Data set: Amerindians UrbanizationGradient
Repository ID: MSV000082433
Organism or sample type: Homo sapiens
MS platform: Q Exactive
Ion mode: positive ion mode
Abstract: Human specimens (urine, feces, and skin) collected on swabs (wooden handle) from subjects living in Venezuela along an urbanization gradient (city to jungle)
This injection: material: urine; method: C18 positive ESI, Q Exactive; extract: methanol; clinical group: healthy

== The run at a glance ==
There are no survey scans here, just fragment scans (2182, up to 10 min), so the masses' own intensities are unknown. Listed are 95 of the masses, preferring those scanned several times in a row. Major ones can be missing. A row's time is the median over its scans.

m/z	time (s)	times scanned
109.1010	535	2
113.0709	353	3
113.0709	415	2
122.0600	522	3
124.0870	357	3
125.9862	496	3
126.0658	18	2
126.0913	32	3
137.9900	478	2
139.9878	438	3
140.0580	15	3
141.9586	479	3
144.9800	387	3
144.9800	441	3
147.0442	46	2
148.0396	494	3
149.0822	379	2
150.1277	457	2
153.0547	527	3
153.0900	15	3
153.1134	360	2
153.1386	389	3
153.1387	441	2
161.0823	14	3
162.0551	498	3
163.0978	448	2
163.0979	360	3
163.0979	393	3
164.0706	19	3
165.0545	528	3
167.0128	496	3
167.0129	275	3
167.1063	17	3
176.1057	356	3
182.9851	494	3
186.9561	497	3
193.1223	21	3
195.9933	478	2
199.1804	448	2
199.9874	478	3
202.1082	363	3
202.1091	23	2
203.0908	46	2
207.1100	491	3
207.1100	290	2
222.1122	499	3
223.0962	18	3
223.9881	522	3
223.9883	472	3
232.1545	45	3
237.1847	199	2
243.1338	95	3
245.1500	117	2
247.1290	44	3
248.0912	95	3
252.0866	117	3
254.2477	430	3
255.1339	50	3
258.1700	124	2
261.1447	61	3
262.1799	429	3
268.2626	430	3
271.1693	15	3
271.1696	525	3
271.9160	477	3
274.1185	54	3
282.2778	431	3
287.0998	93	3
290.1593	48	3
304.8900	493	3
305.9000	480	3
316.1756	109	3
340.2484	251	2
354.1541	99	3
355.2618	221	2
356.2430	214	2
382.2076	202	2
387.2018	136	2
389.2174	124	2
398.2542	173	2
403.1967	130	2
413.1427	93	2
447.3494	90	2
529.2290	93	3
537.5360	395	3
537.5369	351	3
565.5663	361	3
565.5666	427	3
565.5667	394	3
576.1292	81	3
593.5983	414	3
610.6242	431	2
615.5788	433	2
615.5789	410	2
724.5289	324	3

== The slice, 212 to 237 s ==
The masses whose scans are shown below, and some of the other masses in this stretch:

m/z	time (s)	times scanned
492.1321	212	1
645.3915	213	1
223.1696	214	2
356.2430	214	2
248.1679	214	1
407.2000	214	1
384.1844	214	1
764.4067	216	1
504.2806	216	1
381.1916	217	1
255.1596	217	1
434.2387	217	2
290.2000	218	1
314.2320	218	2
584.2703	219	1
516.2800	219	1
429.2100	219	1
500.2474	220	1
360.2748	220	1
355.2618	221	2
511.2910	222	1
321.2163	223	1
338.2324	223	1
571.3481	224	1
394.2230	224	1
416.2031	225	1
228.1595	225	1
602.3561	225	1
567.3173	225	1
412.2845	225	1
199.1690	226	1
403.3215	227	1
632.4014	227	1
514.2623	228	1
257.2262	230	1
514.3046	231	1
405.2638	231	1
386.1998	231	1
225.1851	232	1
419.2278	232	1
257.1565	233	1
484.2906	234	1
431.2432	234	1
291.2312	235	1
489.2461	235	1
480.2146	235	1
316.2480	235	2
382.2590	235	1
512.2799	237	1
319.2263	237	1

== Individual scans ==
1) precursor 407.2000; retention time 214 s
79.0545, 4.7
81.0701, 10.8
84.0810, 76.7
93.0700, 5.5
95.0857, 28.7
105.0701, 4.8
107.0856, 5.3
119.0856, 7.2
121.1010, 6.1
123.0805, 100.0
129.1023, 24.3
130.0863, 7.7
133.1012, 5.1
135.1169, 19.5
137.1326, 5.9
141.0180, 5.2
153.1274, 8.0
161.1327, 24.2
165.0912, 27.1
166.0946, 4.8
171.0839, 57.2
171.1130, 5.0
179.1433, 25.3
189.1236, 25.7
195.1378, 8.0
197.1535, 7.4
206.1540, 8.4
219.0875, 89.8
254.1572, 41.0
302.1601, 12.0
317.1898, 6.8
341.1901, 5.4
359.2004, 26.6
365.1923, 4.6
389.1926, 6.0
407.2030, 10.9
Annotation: Ion C18H35N2O4S2+, likely [M+H]+ of C18H34N2O4S2; structure open. Confidence 0.90. Class: Carboxylic acids and derivatives.
Structure candidates for C18H34N2O4S2 [M+H]+, most likely first:
- CSCCC(CCCCC(=O)NCCCCC(NC(C)=O)C(=O)O)SC (in silico) 12%
- not listed 88%
Assigned peaks:
- 407.2030: precursor
- 389.1926: C18H33N2O3S2+
- 365.1923: C16H33N2O3S2+
- 359.2004: C17H31N2O4S+
- 341.1901: C17H29N2O3S+
- 317.1898: C15H29N2O3S+
- 302.1601: C15H28NOS2+
- 254.1572: C14H24NOS+
- 219.0875: C10H19OS2+
- 206.1540: C13H20NO+
- 197.1535: C12H21O2+
- 195.1378: C12H19O2+
- 189.1236: C8H17N2O3+
- 179.1433: C12H19O+
- 171.1130: C8H15N2O2+
- 171.0839: C9H15OS+
- 165.0912: C10H13O2+
- 161.1327: C12H17+
- 153.1274: C10H17O+
- 141.0180: C6H5O4+
- 137.1326: C10H17+
- 135.1169: C10H15+
- 133.1012: C10H13+
- 130.0863: C6H12NO2+
- 129.1023: C6H13N2O+
- 123.0805: C8H11O+
- 121.1010: C9H13+
- 119.0856: C9H11+
- 107.0856: C8H11+
- 105.0701: C8H9+
- 95.0857: C7H11+
- 93.0700: C7H9+
- 84.0810: C5H10N+
- 81.0701: C6H9+
- 79.0545: C6H7+

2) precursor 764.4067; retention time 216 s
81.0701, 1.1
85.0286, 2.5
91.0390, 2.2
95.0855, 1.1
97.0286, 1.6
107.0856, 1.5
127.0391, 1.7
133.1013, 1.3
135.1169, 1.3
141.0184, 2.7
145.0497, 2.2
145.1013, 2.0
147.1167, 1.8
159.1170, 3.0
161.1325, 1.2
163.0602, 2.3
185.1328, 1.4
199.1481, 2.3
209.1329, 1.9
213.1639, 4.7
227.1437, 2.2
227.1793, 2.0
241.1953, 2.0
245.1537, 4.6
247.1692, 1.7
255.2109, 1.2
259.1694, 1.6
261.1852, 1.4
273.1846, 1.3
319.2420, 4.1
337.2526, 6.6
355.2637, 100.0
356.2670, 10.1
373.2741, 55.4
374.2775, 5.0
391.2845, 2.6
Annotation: Ion C36H62NO16+, likely [M+NH4]+ of C36H58O16; structure open. Confidence 0.97. Class: Steroids and steroid derivatives.
Structure candidates for C36H58O16 [M+NH4]+, most likely first:
- CC(CCC(=O)O)C1CCC2C3C(O)CC4CC(OC5OC(C(=O)O)C(O)C(OC6OC(CO)C(O)C(O)C6O)C5O)CCC4(C)C3CC(O)C12C (in silico) 6%
- CC(CCC(=O)O)C1CCC2C3C(O)CC4CC(OC5OC(C(=O)O)C(OC6OC(CO)C(O)C(O)C6O)C(O)C5O)CCC4(C)C3CC(O)C12C (in silico) 5%
- not listed 89%
Assigned peaks:
- 373.2741: C24H37O3+
- 355.2637: C24H35O2+
- 337.2526: C24H33O+
- 319.2420: C24H31+
- 245.1537: C16H21O2+
- 213.1639: C16H21+

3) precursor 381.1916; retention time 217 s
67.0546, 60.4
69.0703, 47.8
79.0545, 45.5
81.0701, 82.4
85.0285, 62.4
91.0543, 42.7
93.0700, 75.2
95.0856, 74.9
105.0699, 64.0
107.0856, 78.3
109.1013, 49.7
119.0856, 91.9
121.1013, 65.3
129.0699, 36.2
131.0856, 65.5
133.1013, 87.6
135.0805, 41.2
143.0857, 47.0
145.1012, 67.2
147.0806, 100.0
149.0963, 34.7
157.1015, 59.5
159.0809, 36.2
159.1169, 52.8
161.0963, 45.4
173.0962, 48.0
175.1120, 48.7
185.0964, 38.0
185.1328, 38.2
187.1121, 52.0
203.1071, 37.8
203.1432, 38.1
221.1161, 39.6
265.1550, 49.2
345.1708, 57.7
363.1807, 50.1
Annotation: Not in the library, but it fragments like Damsin (C=C1C(=O)OC2C1CCC(C)C1CCC(=O)C12C) offset by +132.0423 = +C5H8O4. (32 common, 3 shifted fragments) So [M+H]+ of C20H28O7. The link is tentative.
Assigned peaks:
- 363.1807: C20H27O6+
- 345.1708: C20H25O5+
- 203.1432: C14H19O+
- 187.1121: C13H15O+
- 185.1328: C14H17+
- 175.1120: C12H15O+
- 173.0962: C12H13O+
- 161.0963: C11H13O+
- 159.1169: C12H15+
- 157.1015: C12H13+
- 147.0806: C10H11O+
- 145.1012: C11H13+
- 143.0857: C11H11+
- 135.0805: C9H11O+
- 133.1013: C10H13+
- 131.0856: C10H11+
- 129.0699: C10H9+
- 121.1013: C9H13+
- 119.0856: C9H11+
- 107.0856: C8H11+
- 105.0699: C8H9+
- 95.0856: C7H11+
- 93.0700: C7H9+
- 91.0543: C7H7+
- 81.0701: C6H9+
- 79.0545: C6H7+
- 67.0546: C5H7+

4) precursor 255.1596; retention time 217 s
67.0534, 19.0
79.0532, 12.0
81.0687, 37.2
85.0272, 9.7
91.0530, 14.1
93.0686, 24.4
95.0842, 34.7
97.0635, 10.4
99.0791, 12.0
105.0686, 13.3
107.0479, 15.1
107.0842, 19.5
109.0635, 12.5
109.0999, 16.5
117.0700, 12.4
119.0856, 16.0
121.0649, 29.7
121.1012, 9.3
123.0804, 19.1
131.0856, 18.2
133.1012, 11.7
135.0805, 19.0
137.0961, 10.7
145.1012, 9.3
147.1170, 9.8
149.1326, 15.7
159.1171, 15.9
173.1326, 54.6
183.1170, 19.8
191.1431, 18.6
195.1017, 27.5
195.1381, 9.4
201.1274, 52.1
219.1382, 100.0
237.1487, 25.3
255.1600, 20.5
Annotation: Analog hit: FA 18:2;O3 | [M+H-H2O]+ | delta -56.0626 | -C4H8. 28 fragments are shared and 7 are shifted. Ion formula C14H23O4+. The link is tentative.
Assigned peaks:
- 255.1600: precursor
- 237.1487: C14H21O3+
- 219.1382: C14H19O2+
- 201.1274: C14H17O+
- 195.1381: C12H19O2+
- 183.1170: C14H15+
- 173.1326: C13H17+
- 159.1171: C12H15+
- 149.1326: C11H17+
- 147.1170: C11H15+
- 145.1012: C11H13+
- 137.0961: C9H13O+
- 135.0805: C9H11O+
- 133.1012: C10H13+
- 131.0856: C10H11+
- 123.0804: C8H11O+
- 121.1012: C9H13+
- 121.0649: C8H9O+
- 119.0856: C9H11+
- 117.0700: C9H9+
- 67.0534: C5H7+

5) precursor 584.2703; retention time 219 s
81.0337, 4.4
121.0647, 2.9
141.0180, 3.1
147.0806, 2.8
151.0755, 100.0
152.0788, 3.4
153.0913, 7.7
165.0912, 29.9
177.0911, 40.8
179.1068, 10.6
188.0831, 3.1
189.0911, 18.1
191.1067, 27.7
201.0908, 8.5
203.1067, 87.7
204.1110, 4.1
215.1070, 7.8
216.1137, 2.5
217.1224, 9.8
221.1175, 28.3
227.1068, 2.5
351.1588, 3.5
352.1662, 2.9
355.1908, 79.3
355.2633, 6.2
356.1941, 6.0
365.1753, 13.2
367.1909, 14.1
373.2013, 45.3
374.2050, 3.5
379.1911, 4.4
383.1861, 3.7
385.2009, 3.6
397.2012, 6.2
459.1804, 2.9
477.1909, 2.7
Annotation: Ion C28H42NO12+, likely [M+NH4]+ of C28H38O12; structure open. Confidence 0.99. Class: Lignan glycosides.
Assigned peaks:
- 373.2013: C22H29O5+
- 355.2633: C24H35O2+
- 355.1908: C22H27O4+
- 221.1175: C13H17O3+
- 217.1224: C14H17O2+
- 215.1070: C14H15O2+
- 203.1067: C13H15O2+
- 201.0908: C13H13O2+
- 191.1067: C12H15O2+
- 189.0911: C12H13O2+
- 179.1068: C11H15O2+
- 177.0911: C11H13O2+
- 165.0912: C10H13O2+
- 153.0913: C9H13O2+
- 151.0755: C9H11O2+
- 81.0337: C5H5O+

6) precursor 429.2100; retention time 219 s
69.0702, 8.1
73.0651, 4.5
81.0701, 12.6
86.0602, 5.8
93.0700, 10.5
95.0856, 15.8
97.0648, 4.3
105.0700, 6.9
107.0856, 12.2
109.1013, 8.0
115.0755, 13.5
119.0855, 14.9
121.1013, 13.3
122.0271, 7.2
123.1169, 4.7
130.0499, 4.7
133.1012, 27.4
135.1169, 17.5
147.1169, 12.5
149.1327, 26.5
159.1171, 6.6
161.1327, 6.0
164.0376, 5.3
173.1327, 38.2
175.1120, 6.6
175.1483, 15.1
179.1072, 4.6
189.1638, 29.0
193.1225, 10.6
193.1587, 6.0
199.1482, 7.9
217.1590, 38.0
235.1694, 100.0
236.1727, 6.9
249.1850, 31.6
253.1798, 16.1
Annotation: Ion C21H33O9+, likely [M+H]+ of C21H32O9; structure open. Confidence 0.95.
Assigned peaks:
- 253.1798: C15H25O3+
- 249.1850: C16H25O2+
- 235.1694: C15H23O2+
- 217.1590: C15H21O+
- 199.1482: C15H19+
- 193.1587: C13H21O+
- 193.1225: C12H17O2+
- 189.1638: C14H21+
- 179.1072: C11H15O2+
- 175.1483: C13H19+
- 175.1120: C12H15O+
- 173.1327: C13H17+
- 161.1327: C12H17+
- 159.1171: C12H15+
- 149.1327: C11H17+
- 147.1169: C11H15+
- 135.1169: C10H15+
- 133.1012: C10H13+
- 123.1169: C9H15+
- 121.1013: C9H13+
- 119.0855: C9H11+
- 115.0755: C6H11O2+
- 109.1013: C8H13+
- 107.0856: C8H11+
- 105.0700: C8H9+
- 97.0648: C6H9O+
- 95.0856: C7H11+
- 93.0700: C7H9+
- 81.0701: C6H9+
- 73.0651: C4H9O+
- 69.0702: C5H9+

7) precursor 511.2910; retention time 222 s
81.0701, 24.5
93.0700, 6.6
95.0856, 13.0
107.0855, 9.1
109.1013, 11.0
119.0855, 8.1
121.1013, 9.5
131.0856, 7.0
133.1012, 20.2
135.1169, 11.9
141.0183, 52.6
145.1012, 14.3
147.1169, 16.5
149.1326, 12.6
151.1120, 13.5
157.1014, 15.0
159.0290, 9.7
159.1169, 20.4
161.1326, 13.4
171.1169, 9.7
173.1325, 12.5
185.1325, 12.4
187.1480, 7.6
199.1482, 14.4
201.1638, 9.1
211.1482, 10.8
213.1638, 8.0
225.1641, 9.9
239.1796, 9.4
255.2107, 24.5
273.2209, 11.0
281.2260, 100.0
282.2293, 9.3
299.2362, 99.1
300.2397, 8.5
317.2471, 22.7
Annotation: Ion C27H43O9+, likely [M+H]+ of C27H42O9; structure open. Confidence 0.95. Class: Steroids and steroid derivatives.
Assigned peaks:
- 317.2471: C21H33O2+
- 299.2362: C21H31O+
- 281.2260: C21H29+
- 273.2209: C19H29O+
- 255.2107: C19H27+
- 239.1796: C18H23+
- 225.1641: C17H21+
- 213.1638: C16H21+
- 211.1482: C16H19+
- 201.1638: C15H21+
- 199.1482: C15H19+
- 187.1480: C14H19+
- 185.1325: C14H17+
- 173.1325: C13H17+
- 171.1169: C13H15+
- 161.1326: C12H17+
- 159.1169: C12H15+
- 159.0290: C6H7O5+
- 157.1014: C12H13+
- 151.1120: C10H15O+
- 149.1326: C11H17+
- 147.1169: C11H15+
- 145.1012: C11H13+
- 141.0183: C6H5O4+
- 135.1169: C10H15+
- 133.1012: C10H13+
- 131.0856: C10H11+
- 121.1013: C9H13+
- 119.0855: C9H11+
- 109.1013: C8H13+
- 107.0855: C8H11+
- 95.0856: C7H11+
- 93.0700: C7H9+
- 81.0701: C6H9+

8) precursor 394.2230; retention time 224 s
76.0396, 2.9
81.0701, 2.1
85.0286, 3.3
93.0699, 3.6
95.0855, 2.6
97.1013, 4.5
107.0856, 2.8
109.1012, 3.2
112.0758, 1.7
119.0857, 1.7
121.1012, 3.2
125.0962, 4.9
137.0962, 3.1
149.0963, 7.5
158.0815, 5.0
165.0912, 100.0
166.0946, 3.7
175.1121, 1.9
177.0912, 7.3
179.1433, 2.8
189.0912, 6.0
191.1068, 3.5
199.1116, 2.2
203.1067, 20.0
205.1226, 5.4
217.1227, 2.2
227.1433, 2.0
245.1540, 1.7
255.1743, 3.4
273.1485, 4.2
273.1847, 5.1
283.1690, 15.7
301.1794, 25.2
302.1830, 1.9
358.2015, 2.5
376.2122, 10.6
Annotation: Ion C21H32NO6+, likely [M+H]+ of C21H31NO6; structure open. Confidence 0.87.
Assigned peaks:
- 376.2122: C21H30NO5+
- 301.1794: C19H25O3+
- 283.1690: C19H23O2+
- 273.1847: C18H25O2+
- 273.1485: C17H21O3+
- 205.1226: C13H17O2+
- 203.1067: C13H15O2+
- 189.0912: C12H13O2+
- 177.0912: C11H13O2+
- 165.0912: C10H13O2+
- 158.0815: C7H12NO3+
- 149.0963: C10H13O+
- 125.0962: C8H13O+
- 97.1013: C7H13+

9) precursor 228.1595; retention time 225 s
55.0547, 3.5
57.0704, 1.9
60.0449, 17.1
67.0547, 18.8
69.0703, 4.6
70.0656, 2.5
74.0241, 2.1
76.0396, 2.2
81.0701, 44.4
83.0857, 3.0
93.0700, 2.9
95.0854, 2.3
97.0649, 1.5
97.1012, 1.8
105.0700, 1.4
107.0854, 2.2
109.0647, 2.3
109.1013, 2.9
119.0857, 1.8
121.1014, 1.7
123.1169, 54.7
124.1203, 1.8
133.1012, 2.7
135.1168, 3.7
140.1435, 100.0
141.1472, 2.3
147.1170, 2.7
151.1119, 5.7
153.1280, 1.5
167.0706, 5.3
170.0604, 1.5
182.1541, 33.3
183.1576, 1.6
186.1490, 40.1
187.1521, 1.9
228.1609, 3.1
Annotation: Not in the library, but it fragments like 1-acetamido-4-methylcyclohexane-1-carboxylic acid (CC(=O)NC1(C(=O)O)CCC(C)CC1) offset by +28.0313 = +C2H4. (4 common, 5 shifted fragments) That gives C12H21NO3 ([M+H]+). The scaffold is a hypothesis.
Assigned peaks:
- 228.1609: precursor
- 186.1490: C10H20NO2+
- 182.1541: C11H20NO+
- 140.1435: C9H18N+
- 123.1169: C9H15+
- 121.1014: C9H13+
- 119.0857: C9H11+
- 97.1012: C7H13+
- 95.0854: C7H11+
- 93.0700: C7H9+
- 83.0857: C6H11+
- 81.0701: C6H9+
- 70.0656: C4H8N+
- 69.0703: C5H9+
- 67.0547: C5H7+
- 60.0449: C2H6NO+
- 55.0547: C4H7+

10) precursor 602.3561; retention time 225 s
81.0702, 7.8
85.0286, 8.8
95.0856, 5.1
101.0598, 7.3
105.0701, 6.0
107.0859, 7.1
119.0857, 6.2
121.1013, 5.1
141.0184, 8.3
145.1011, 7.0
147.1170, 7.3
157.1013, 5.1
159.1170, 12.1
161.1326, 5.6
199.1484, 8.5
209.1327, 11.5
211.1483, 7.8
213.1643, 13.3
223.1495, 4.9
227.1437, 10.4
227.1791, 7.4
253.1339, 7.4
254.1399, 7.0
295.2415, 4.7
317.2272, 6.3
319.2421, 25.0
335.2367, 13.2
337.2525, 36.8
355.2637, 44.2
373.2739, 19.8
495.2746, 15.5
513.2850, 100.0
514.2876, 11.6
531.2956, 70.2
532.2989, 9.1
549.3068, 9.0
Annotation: Tentatively choloyl-24-O-(beta-glucuronate), CC(CCC(=O)OC1OC(C(=O)O)C(O)C(O)C1O)C1CCC2C3C(O)CC4CC(O)CCC4(C)C3CC(O)C12C or a related isomer (C30H48O11, [M+NH4]+). Confidence 0.52. Class: Steroids and steroid derivatives.
Structure candidates for C30H48O11 [M+NH4]+, most likely first:
- choloyl-24-O-(beta-glucuronate), CC(CCC(=O)OC1OC(C(=O)O)C(O)C(O)C1O)C1CCC2C3C(O)CC4CC(O)CCC4(C)C3CC(O)C12C 16%
- Cholic acid glucuronide, CC(CCC(=O)O)C1CCC2C3C(O)CC4CC(OC5OC(C(=O)O)C(O)C(O)C5O)CCC4(C)C3CC(O)C12C 5%
- not listed 79%
Assigned peaks:
- 549.3068: C30H45O9+
- 531.2956: C30H43O8+
- 513.2850: C30H41O7+
- 373.2739: C24H37O3+
- 319.2421: C24H31+
- 317.2272: C24H29+
- 295.2415: C22H31+
- 254.1399: C13H20NO4+
- 227.1791: C17H23+
- 227.1437: C16H19O+
- 223.1495: C17H19+
- 213.1643: C16H21+
- 211.1483: C16H19+
- 209.1327: C16H17+
- 199.1484: C15H19+
- 161.1326: C12H17+
- 159.1170: C12H15+
- 157.1013: C12H13+
- 147.1170: C11H15+
- 145.1011: C11H13+
- 141.0184: C6H5O4+
- 121.1013: C9H13+
- 119.0857: C9H11+
- 107.0859: C8H11+
- 105.0701: C8H9+
- 101.0598: C5H9O2+
- 95.0856: C7H11+
- 85.0286: C4H5O2+
- 81.0702: C6H9+

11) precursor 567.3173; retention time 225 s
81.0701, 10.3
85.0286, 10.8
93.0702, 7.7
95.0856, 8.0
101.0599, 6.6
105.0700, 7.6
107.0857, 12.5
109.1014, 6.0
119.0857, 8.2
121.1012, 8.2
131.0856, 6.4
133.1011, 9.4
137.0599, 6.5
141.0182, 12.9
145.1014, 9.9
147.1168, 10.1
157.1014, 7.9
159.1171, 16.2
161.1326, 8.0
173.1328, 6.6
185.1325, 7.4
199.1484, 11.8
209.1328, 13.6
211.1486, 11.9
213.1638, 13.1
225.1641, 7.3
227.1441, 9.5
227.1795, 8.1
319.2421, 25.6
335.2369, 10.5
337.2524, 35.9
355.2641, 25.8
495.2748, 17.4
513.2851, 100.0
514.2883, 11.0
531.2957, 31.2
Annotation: Comes out with scan 10, and together they fit one molecule, C30H48O11, as [M+NH4]+ there and [M+H-H2O]+ here. That would make the ion C30H47O10+.
Assigned peaks:
- 531.2957: C30H43O8+
- 513.2851: C30H41O7+
- 495.2748: C30H39O6+
- 355.2641: C24H35O2+
- 337.2524: C24H33O+
- 227.1795: C17H23+
- 227.1441: C16H19O+
- 225.1641: C17H21+
- 213.1638: C16H21+
- 211.1486: C16H19+
- 209.1328: C16H17+
- 199.1484: C15H19+
- 185.1325: C14H17+
- 173.1328: C13H17+
- 161.1326: C12H17+
- 159.1171: C12H15+
- 157.1014: C12H13+
- 147.1168: C11H15+
- 145.1014: C11H13+
- 141.0182: C6H5O4+
- 137.0599: C8H9O2+
- 133.1011: C10H13+
- 131.0856: C10H11+
- 121.1012: C9H13+
- 119.0857: C9H11+
- 109.1014: C8H13+
- 107.0857: C8H11+
- 105.0700: C8H9+
- 101.0599: C5H9O2+
- 95.0856: C7H11+
- 93.0702: C7H9+
- 85.0286: C4H5O2+
- 81.0701: C6H9+

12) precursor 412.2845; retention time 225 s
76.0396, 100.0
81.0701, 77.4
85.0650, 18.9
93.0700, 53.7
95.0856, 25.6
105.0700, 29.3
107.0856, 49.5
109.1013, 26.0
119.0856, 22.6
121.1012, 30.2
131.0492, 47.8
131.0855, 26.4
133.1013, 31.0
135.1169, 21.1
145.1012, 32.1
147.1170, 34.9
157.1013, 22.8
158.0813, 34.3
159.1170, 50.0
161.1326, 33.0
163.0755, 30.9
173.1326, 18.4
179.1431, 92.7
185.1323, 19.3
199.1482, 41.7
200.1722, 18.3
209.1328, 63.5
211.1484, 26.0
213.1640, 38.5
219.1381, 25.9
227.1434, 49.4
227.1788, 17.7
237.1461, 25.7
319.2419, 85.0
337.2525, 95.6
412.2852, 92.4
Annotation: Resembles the [M+H-2H2O]+ spectrum of Glycoursodeoxycholic acid (CC(CCC(=O)NCC(=O)O)C1CCC2C3C(O)CC4CC(O)CCC4(C)C3CCC12C, m/z 414.3003); the precursor differs by -H2. 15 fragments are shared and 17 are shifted. Ion formula C26H38NO3+. The formula is firmer than the structure.
Assigned peaks:
- 412.2852: precursor
- 337.2525: C24H33O+
- 319.2419: C24H31+
- 227.1788: C17H23+
- 227.1434: C16H19O+
- 213.1640: C16H21+
- 211.1484: C16H19+
- 209.1328: C16H17+
- 199.1482: C15H19+
- 185.1323: C14H17+
- 173.1326: C13H17+
- 161.1326: C12H17+
- 159.1170: C12H15+
- 158.0813: C7H12NO3+
- 157.1013: C12H13+
- 147.1170: C11H15+
- 145.1012: C11H13+
- 135.1169: C10H15+
- 133.1013: C10H13+
- 131.0855: C10H11+
- 121.1012: C9H13+
- 119.0856: C9H11+
- 109.1013: C8H13+
- 107.0856: C8H11+
- 105.0700: C8H9+
- 95.0856: C7H11+
- 93.0700: C7H9+
- 85.0650: C5H9O+
- 81.0701: C6H9+
- 76.0396: C2H6NO2+

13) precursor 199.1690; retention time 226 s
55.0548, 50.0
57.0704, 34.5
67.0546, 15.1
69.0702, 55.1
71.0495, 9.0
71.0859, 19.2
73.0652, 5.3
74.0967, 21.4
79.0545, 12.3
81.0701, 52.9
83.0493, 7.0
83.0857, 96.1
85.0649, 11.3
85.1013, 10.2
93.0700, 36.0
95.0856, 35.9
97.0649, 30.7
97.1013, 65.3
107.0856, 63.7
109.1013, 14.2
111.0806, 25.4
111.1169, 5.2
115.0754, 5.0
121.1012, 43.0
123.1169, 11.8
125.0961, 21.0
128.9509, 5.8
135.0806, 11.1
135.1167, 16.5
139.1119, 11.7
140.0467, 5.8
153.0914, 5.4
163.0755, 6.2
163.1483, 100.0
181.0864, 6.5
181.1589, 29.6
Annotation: The ion is C12H23O2+. Confidence 1.00.
Assigned peaks:
- 181.1589: C12H21O+
- 163.1483: C12H19+
- 139.1119: C9H15O+
- 135.1167: C10H15+
- 125.0961: C8H13O+
- 123.1169: C9H15+
- 121.1012: C9H13+
- 115.0754: C6H11O2+
- 111.1169: C8H15+
- 111.0806: C7H11O+
- 109.1013: C8H13+
- 107.0856: C8H11+
- 97.1013: C7H13+
- 97.0649: C6H9O+
- 95.0856: C7H11+
- 93.0700: C7H9+
- 85.1013: C6H13+
- 85.0649: C5H9O+
- 83.0857: C6H11+
- 83.0493: C5H7O+
- 81.0701: C6H9+
- 79.0545: C6H7+
- 73.0652: C4H9O+
- 71.0859: C5H11+
- 71.0495: C4H7O+
- 69.0702: C5H9+
- 67.0546: C5H7+
- 57.0704: C4H9+
- 55.0548: C4H7+

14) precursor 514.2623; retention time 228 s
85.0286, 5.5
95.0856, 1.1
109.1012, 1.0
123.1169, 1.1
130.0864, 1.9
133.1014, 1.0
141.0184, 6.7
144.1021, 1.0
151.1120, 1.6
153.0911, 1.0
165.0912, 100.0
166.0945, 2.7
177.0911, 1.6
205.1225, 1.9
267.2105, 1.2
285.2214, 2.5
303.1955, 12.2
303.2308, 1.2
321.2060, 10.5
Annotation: Ion C25H40NO10+, likely [M+NH4]+ of C25H36O10; structure open. Confidence 0.90. Class: Organooxygen compounds. A better scan would help confirm this.
Structure candidates for C25H36O10 [M+NH4]+, most likely first:
- alpha-CMBHC glucuronide, Cc1c(C)c2c(c(C)c1OC1OC(C(=O)O)C(O)C(O)C1O)CCC(C)(CCCC(C)C(=O)O)O2 29%
- Cc1c(C)c2c(c(C)c1O)CCC(C)(CCCC(C)C(=O)OC1OC(C(=O)O)C(O)C(O)C1O)O2 (in silico) 4%
- not listed 67%
Assigned peaks:
- 321.2060: C19H29O4+
- 303.1955: C19H27O3+
- 165.0912: C10H13O2+
- 141.0184: C6H5O4+
- 85.0286: C4H5O2+

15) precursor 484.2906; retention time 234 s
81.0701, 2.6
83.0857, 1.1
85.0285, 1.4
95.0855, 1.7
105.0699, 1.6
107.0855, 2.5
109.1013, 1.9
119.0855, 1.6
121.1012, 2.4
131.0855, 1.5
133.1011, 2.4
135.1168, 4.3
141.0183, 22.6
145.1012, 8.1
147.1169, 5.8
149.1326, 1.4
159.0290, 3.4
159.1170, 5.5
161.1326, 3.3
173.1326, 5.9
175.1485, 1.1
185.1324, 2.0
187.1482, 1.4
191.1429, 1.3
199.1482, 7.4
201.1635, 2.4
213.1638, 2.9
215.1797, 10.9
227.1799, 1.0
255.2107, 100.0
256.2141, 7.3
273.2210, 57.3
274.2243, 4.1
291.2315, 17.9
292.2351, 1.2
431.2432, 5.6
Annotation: Likely Androsterone glucuronide, CC12CCC3C(CCC4CC(OC5OC(C(=O)O)C(O)C(O)C5O)CCC43C)C1CCC2=O or a close isomer (C25H38O8, [M+NH4]+). Confidence 0.75. Class: Steroids and steroid derivatives.
Assigned peaks:
- 431.2432: C25H35O6+
- 291.2315: C19H31O2+
- 273.2210: C19H29O+
- 255.2107: C19H27+
- 215.1797: C16H23+
- 199.1482: C15H19+
- 173.1326: C13H17+
- 159.1170: C12H15+
- 147.1169: C11H15+
- 145.1012: C11H13+
- 141.0183: C6H5O4+
- 135.1168: C10H15+

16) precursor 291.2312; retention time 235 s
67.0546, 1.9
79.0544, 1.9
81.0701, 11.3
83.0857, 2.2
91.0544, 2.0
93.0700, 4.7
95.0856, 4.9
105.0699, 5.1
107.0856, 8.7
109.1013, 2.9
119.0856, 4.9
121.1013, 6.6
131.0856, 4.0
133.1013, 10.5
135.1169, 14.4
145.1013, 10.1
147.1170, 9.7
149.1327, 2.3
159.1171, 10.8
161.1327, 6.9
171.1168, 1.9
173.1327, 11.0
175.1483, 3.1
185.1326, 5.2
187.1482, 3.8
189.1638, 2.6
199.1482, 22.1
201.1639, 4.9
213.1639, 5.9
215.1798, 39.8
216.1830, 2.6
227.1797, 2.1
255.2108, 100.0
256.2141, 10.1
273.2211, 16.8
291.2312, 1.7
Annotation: The ion is C19H31O2+. Confidence 1.00. Class: Steroids and steroid derivatives.
Assigned peaks:
- 291.2312: precursor
- 273.2211: C19H29O+
- 255.2108: C19H27+
- 215.1798: C16H23+
- 213.1639: C16H21+
- 201.1639: C15H21+
- 173.1327: C13H17+
- 161.1327: C12H17+
- 159.1171: C12H15+
- 147.1170: C11H15+
- 145.1013: C11H13+
- 135.1169: C10H15+
- 133.1013: C10H13+
- 131.0856: C10H11+
- 121.1013: C9H13+
- 119.0856: C9H11+
- 107.0856: C8H11+
- 105.0699: C8H9+
- 95.0856: C7H11+
- 93.0700: C7H9+
- 81.0701: C6H9+

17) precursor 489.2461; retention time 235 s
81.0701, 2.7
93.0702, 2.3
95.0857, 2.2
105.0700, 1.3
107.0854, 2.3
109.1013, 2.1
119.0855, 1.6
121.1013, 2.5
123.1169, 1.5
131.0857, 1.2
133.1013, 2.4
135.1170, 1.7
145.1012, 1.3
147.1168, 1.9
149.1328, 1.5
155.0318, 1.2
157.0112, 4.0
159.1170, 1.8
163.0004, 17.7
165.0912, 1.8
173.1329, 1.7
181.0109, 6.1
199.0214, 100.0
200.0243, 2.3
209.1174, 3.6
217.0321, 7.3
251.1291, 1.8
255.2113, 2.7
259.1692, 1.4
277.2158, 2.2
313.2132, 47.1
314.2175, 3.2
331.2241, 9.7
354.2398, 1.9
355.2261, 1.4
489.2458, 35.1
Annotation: Comes out with scan 15, and the two masses fit one molecule, C25H38O8, as [M+NH4]+ there and [M+Na]+ here. [M+Na]+ of C25H38O8: Androsterone glucuronide, CC12CCC3C(CCC4CC(OC5OC(C(=O)O)C(O)C(O)C5O)CCC43C)C1CCC2=O, or an isomer much like it. Confidence 0.98. Class: Steroids and steroid derivatives.
Structure candidates for C25H38O8 [M+Na]+, most likely first:
- Androsterone glucuronide, CC12CCC3C(CCC4CC(OC5OC(C(=O)O)C(O)C(O)C5O)CCC43C)C1CCC2=O 49%
- 5alpha-dihydrotestosterone 17-O-(beta-glucuronate), CC12CCC(=O)CC1CCC1C2CCC2(C)C(OC3OC(C(=O)O)C(O)C(O)C3O)CCC12 5%
- not listed 46%
Assigned peaks:
- 489.2458: precursor
- 331.2241: C19H32NaO3+
- 313.2132: C19H30NaO2+
- 217.0321: C6H10NaO7+
- 199.0214: C6H8NaO6+
- 181.0109: C6H6NaO5+
- 163.0004: C6H4NaO4+
- 157.0112: C4H6NaO5+

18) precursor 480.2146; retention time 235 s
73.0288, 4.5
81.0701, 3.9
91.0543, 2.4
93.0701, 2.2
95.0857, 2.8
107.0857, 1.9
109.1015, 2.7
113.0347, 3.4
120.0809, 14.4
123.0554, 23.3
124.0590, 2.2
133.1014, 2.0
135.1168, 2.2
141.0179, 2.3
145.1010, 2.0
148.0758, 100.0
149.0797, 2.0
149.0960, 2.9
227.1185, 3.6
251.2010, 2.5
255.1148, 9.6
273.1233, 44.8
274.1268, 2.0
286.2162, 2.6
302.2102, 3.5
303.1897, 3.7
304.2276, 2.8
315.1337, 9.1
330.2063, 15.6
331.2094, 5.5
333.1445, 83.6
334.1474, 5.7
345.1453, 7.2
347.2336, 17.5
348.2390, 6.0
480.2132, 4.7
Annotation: Tentative composition C26H30N3O6+. Confidence 0.64.
Assigned peaks:
- 480.2132: precursor
- 345.1453: C18H21N2O5+
- 333.1445: C17H21N2O5+
- 315.1337: C17H19N2O4+
- 273.1233: C15H17N2O3+
- 148.0758: C9H10NO+
- 123.0554: C6H7N2O+
- 120.0809: C8H10N+
- 73.0288: C3H5O2+

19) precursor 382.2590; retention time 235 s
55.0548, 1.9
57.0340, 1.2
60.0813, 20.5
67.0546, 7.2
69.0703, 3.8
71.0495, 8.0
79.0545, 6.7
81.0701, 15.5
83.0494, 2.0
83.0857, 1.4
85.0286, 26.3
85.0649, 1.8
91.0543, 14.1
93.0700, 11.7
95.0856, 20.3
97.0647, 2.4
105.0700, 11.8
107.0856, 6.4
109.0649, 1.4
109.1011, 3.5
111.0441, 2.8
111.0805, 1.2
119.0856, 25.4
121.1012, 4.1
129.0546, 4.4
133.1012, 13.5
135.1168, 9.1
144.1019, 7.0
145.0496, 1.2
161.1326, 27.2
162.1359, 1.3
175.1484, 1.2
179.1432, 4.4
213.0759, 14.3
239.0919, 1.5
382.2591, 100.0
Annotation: acylcarnitine; CAR 14:3;O; C21H35NO5; [M+H]+.
Assigned peaks:
- 382.2591: precursor
- 239.0919: C12H15O5+
- 213.0759: C10H13O5+
- 179.1432: C12H19O+
- 175.1484: C13H19+
- 161.1326: C12H17+
- 145.0496: C6H9O4+
- 144.1019: C7H14NO2+
- 135.1168: C10H15+
- 133.1012: C10H13+
- 129.0546: C6H9O3+
- 121.1012: C9H13+
- 119.0856: C9H11+
- 111.0805: C7H11O+
- 111.0441: C6H7O2+
- 109.1011: C8H13+
- 109.0649: C7H9O+
- 107.0856: C8H11+
- 105.0700: C8H9+
- 97.0647: C6H9O+
- 95.0856: C7H11+
- 93.0700: C7H9+
- 91.0543: C7H7+
- 85.0649: C5H9O+
- 85.0286: C4H5O2+
- 83.0857: C6H11+
- 83.0494: C5H7O+
- 81.0701: C6H9+
- 79.0545: C6H7+
- 71.0495: C4H7O+
- 69.0703: C5H9+
- 67.0546: C5H7+
- 60.0813: C3H10N+
- 57.0340: C3H5O+
- 55.0548: C4H7+

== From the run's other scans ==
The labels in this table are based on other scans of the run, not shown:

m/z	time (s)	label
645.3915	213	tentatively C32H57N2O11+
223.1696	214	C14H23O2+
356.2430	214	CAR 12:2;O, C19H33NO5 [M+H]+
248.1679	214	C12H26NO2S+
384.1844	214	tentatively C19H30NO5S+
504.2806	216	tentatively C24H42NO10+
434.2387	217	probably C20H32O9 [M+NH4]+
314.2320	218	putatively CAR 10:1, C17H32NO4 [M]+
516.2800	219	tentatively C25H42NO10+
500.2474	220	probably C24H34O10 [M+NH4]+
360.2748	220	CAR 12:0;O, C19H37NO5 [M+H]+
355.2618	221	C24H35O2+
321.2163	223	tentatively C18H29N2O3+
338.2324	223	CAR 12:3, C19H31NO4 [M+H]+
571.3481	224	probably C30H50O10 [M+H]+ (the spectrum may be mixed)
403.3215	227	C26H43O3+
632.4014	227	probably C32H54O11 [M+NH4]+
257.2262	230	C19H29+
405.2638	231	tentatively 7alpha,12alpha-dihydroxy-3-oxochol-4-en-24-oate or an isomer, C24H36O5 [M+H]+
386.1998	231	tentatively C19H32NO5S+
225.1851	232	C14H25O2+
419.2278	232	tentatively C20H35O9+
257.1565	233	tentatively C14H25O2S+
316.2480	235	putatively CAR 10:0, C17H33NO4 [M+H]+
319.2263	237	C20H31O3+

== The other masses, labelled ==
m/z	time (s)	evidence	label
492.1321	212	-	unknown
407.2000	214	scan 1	probably C18H34N2O4S2 [M+H]+
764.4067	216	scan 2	probably C36H58O16 [M+NH4]+
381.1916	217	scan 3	probably C20H28O7 [M+H]+
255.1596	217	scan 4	C14H23O4+
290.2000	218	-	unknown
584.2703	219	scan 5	probably C28H38O12 [M+NH4]+
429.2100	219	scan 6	probably C21H32O9 [M+H]+
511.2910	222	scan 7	probably C27H42O9 [M+H]+
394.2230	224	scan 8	probably C21H31NO6 [M+H]+
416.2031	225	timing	probably [M+Na]+ of the molecule that gives 394.2230 (C21H31NO6)
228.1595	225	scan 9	probably C12H21NO3 [M+H]+
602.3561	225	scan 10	tentatively choloyl-24-O-(beta-glucuronate) or an isomer, C30H48O11 [M+NH4]+
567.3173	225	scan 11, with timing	probably [M+H-H2O]+ of the molecule that gives 602.3561 (tentatively choloyl-24-O-(beta-glucuronate) or an isomer)
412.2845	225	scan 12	C26H38NO3+
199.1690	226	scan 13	C12H23O2+
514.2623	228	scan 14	probably C25H36O10 [M+NH4]+
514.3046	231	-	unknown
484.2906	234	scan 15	likely Androsterone glucuronide or an isomer, C25H38O8 [M+NH4]+
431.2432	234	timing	probably [M+H-2H2O]+ of the molecule that gives 484.2906 (likely Androsterone glucuronide or an isomer)
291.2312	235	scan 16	C19H31O2+
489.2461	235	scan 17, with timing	probably [M+Na]+ of the molecule that gives 484.2906 (likely Androsterone glucuronide or an isomer)
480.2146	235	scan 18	tentatively C26H30N3O6+
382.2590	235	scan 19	CAR 14:3;O, C21H35NO5 [M+H]+
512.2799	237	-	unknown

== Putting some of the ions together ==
- At 224 s, 2 masses probably come from one molecule, C21H31NO6: 394.2230 [M+H]+ and 416.2031 [M+Na]+.
- At 225 s, 2 masses probably come from one molecule, tentatively choloyl-24-O-(beta-glucuronate) or an isomer (C30H48O11): 602.3561 [M+NH4]+ and 567.3173 [M+H-H2O]+.
- At 234 s, 3 masses probably come from one molecule, likely Androsterone glucuronide or an isomer (C25H38O8): 484.2906 [M+NH4]+, 489.2461 [M+Na]+ and 431.2432 [M+H-2H2O]+.